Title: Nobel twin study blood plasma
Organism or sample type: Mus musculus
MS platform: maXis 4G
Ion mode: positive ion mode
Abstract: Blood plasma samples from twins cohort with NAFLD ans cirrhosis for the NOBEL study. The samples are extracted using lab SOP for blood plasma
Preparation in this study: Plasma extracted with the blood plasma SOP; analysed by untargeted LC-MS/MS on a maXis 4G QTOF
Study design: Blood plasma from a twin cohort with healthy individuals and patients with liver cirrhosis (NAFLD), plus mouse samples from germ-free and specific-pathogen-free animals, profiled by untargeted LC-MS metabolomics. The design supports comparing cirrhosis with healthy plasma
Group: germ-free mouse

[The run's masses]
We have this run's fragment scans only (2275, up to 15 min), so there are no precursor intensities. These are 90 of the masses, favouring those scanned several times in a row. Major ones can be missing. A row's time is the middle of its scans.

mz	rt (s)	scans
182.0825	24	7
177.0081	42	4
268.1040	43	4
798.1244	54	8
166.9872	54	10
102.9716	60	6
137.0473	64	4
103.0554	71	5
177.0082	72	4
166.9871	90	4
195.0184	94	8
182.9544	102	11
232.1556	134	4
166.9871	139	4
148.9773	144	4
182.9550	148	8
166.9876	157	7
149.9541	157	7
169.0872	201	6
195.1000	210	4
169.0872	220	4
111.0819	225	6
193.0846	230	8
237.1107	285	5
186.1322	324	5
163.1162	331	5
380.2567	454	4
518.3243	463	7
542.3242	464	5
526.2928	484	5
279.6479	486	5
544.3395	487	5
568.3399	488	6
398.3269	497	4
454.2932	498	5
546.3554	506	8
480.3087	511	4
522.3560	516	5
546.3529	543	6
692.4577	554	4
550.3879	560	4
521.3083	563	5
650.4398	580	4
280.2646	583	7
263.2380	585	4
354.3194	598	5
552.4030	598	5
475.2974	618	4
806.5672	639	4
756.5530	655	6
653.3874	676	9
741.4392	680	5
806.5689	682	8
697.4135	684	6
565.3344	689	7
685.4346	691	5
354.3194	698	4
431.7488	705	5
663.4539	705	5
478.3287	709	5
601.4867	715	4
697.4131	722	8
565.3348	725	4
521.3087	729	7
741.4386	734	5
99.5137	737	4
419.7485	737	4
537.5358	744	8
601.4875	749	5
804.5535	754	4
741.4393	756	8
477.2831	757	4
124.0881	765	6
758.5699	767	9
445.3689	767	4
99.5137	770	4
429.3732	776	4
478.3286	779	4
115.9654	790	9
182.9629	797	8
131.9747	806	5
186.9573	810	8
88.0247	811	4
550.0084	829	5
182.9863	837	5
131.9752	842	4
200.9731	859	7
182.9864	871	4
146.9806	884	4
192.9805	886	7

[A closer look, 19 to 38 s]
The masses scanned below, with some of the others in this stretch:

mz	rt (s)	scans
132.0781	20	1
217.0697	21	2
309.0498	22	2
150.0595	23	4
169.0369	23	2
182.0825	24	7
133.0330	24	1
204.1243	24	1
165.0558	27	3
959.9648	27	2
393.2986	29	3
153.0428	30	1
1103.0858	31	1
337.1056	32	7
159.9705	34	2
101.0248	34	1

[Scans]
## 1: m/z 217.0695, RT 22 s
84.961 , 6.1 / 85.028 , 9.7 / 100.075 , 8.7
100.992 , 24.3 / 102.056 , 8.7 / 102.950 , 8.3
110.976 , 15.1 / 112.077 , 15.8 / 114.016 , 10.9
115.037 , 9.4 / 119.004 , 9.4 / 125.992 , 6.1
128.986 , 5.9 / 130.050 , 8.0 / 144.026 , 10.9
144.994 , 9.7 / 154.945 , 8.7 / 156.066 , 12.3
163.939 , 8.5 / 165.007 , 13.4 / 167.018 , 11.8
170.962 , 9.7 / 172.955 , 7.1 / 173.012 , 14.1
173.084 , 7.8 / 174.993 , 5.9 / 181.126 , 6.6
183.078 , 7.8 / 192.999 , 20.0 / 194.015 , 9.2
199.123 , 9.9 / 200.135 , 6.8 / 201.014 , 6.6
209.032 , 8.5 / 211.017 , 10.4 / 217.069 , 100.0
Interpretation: Neutral losses: C5H8O4 to 85.028. No confident formula. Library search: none.

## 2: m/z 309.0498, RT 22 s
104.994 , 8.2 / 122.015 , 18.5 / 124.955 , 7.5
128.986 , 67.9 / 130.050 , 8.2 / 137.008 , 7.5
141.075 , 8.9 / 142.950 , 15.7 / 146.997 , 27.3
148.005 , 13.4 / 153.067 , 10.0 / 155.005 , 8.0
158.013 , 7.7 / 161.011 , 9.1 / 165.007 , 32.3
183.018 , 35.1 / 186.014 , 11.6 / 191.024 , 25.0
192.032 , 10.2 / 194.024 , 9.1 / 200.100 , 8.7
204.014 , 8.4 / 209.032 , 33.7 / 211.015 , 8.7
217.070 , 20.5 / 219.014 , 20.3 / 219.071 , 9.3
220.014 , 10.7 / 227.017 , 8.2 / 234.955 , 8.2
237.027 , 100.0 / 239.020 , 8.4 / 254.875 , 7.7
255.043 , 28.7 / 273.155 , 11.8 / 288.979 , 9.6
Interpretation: Neutral losses: C6H10O5 to 146.997, C6H12O6 to 128.986. No confident formula. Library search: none.

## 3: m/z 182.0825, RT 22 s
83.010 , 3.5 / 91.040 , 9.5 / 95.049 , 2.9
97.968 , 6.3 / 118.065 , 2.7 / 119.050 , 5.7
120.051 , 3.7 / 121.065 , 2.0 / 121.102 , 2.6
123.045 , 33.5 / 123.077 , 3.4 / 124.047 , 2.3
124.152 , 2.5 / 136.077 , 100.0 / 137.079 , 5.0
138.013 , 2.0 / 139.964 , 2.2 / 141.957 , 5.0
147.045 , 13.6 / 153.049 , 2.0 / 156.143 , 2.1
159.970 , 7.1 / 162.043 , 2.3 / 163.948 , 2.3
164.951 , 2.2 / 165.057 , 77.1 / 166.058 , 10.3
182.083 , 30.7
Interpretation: Neutral losses: NH3 to 165.057, H2O + NH3 to 147.045, CH2O2 to 136.077. No confident formula. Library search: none.

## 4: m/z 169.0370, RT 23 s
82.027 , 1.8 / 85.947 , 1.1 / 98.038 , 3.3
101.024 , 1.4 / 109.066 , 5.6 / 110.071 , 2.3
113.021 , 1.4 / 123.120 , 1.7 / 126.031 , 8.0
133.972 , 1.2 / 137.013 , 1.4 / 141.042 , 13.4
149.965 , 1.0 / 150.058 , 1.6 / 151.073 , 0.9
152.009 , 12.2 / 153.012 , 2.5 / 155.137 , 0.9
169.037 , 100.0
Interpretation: Neutral losses: NH3 to 152.009, CO to 141.042, HNCO to 126.031. No confident formula. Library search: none.

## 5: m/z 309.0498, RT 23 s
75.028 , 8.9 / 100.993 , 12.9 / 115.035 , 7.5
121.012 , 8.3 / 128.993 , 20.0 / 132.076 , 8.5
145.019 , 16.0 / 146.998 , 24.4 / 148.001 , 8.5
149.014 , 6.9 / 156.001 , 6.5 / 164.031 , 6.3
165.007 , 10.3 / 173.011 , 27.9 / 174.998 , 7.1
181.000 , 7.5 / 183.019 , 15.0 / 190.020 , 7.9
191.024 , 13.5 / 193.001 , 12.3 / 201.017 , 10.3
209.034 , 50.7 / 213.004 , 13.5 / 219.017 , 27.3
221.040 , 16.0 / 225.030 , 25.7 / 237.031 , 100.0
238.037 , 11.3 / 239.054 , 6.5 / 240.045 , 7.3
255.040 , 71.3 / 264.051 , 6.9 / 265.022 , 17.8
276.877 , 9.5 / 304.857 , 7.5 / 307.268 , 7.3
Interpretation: Neutral losses: C6H10O5 to 146.998. No confident formula. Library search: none.

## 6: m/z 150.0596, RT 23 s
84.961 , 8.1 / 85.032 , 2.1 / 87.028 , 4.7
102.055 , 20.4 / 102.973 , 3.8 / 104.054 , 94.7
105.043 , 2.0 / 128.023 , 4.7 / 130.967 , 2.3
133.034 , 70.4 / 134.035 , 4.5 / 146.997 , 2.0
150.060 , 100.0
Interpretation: Neutral losses: NH3 to 133.034, CH2O2 to 104.054, CH4S to 102.055. No confident formula. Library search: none.

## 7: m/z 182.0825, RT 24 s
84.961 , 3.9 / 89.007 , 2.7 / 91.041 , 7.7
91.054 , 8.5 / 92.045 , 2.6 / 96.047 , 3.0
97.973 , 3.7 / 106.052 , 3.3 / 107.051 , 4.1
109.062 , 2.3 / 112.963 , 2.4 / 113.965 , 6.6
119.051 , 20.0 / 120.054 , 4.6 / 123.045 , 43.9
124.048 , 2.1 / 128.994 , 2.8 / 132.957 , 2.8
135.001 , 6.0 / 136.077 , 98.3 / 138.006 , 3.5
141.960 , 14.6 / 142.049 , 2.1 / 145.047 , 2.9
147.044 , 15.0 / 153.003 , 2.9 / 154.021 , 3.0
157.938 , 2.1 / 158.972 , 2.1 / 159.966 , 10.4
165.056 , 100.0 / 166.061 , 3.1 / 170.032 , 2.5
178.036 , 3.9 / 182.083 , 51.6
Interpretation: Neutral losses: NH3 to 165.056, H2O + NH3 to 147.044, CH2O2 to 136.077. No confident formula. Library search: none.

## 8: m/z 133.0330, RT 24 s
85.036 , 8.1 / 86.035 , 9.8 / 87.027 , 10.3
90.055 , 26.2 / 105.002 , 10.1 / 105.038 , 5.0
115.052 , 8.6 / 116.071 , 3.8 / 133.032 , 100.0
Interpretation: Neutral losses: CO to 105.038, C2H4 to 105.002, CH2O2 to 87.027. No confident formula. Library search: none.

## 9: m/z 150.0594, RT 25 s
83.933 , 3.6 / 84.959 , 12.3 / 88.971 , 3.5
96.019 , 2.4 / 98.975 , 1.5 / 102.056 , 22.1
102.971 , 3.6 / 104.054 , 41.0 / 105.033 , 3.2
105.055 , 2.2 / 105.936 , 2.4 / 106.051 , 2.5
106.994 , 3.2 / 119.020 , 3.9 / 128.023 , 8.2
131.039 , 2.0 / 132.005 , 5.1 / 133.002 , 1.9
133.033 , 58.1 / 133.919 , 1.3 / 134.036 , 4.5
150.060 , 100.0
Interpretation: Neutral losses: NH3 to 133.033, CH2O2 to 104.054, CH4S to 102.056. No confident formula. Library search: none.

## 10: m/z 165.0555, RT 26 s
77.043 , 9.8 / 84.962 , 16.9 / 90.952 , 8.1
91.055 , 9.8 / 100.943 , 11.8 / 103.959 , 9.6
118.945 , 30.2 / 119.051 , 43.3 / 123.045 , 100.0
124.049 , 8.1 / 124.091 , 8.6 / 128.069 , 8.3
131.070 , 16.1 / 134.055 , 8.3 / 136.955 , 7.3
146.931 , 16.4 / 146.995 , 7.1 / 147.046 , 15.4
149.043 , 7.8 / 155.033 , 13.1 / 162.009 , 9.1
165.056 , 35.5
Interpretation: The ion is C9H9O3+. This scan alone may not settle the call.

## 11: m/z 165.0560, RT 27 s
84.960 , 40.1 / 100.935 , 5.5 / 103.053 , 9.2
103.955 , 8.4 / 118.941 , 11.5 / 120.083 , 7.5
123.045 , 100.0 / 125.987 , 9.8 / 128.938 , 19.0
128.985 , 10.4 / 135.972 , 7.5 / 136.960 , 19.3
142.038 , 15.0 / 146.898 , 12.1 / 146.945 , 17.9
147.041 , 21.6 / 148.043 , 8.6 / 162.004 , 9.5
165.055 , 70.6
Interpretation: Neutral losses: C2H2O to 123.045. No confident formula. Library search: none.

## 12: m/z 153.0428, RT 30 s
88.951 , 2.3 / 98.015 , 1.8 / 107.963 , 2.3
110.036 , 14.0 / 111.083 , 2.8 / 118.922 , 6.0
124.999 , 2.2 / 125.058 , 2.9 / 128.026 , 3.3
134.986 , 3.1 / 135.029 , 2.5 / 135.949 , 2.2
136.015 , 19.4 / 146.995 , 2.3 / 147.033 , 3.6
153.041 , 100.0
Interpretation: Neutral losses: NH3 to 136.015, HNCO to 110.036. No confident formula. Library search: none.

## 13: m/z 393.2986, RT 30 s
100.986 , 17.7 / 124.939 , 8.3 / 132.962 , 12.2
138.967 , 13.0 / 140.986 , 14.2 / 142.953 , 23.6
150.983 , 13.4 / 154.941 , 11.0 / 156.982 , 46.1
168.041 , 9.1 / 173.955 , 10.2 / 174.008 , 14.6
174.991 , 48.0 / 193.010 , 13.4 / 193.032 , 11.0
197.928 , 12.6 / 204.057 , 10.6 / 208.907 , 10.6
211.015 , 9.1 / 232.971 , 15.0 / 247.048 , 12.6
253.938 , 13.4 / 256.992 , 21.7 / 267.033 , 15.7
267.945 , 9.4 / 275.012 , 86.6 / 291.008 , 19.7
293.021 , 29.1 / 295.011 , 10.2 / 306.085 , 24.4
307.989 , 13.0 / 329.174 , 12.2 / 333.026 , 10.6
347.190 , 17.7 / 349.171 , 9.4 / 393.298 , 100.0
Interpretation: Tentative composition C22H42NaO4+. This ion alone may not settle the call. Some main peaks are unassigned, so the spectrum may be mixed.

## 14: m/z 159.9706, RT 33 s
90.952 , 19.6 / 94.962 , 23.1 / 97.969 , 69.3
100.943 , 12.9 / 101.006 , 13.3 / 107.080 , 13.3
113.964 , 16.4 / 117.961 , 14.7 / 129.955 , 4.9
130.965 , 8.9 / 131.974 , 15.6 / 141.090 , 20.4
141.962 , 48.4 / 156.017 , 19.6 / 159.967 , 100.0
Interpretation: Reads as inorganic or metal-containing ion.

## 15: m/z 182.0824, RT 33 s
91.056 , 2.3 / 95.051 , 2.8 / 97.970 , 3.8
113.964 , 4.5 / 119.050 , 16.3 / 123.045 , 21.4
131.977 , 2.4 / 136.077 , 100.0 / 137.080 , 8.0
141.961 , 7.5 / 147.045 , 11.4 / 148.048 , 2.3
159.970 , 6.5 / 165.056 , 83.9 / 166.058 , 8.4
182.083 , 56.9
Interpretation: Neutral losses: NH3 to 165.056, H2O + NH3 to 147.045, CH2O2 to 136.077. No confident formula. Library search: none.

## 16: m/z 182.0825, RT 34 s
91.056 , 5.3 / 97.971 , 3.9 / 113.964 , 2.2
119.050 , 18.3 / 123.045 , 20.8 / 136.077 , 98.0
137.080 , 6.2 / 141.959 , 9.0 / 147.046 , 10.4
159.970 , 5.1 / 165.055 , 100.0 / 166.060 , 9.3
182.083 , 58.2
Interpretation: Neutral losses: NH3 to 165.055, H2O + NH3 to 147.046, CH2O2 to 136.077. No confident formula. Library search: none.

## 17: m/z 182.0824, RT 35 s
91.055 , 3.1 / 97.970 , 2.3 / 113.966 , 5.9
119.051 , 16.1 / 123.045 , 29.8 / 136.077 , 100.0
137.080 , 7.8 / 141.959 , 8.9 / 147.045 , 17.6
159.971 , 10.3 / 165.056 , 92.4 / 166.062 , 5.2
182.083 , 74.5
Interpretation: [M+H]+, C9H11NO3, NC(Cc1ccc(O)cc1)C(=O)O, Tyrosine [level 2].
Peak assignments:
- 182.083: precursor
- 147.045: C9H7O2+ (H2O + NH3 lost)
- 136.077: C8H10NO+ (CH2O2 lost)
- 123.045: C7H7O2+ (C2H5NO lost)

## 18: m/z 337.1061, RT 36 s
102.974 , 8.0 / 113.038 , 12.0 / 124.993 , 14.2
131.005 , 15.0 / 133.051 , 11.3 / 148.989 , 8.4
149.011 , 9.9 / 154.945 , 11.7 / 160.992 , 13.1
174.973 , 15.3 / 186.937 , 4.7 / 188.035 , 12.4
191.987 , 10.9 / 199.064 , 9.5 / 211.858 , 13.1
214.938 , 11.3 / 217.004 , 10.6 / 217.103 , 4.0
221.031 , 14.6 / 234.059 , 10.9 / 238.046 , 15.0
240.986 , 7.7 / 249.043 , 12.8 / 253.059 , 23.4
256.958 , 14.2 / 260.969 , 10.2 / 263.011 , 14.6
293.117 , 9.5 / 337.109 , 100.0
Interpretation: Neutral losses: CO2 to 293.117. No confident formula. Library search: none.

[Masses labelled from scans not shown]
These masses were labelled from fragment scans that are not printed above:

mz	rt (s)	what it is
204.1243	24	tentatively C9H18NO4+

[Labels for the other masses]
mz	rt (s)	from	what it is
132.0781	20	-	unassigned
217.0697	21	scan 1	unassigned
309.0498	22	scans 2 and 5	unassigned
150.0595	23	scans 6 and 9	unassigned
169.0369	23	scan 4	unassigned
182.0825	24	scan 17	putatively Tyrosine, C9H11NO3 [M+H]+
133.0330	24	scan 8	unassigned
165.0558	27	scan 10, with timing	probably [M+H-NH3]+ of the molecule that gives 182.0825 (putatively Tyrosine)
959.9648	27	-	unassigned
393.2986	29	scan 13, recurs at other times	tentatively C22H42NaO4+ (the spectrum may be mixed) (perhaps background, or a peak's tail)
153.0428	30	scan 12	unassigned
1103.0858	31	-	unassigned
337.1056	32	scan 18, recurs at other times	unassigned (perhaps background, or a peak's tail)
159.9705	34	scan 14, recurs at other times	probably an inorganic or metal-containing ion (perhaps background, or a peak's tail)
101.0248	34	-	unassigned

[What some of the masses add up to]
- At 24 s, 2 masses probably come from one molecule, putatively Tyrosine (C9H11NO3): 182.0825 [M+H]+ and 165.0558 [M+H-NH3]+.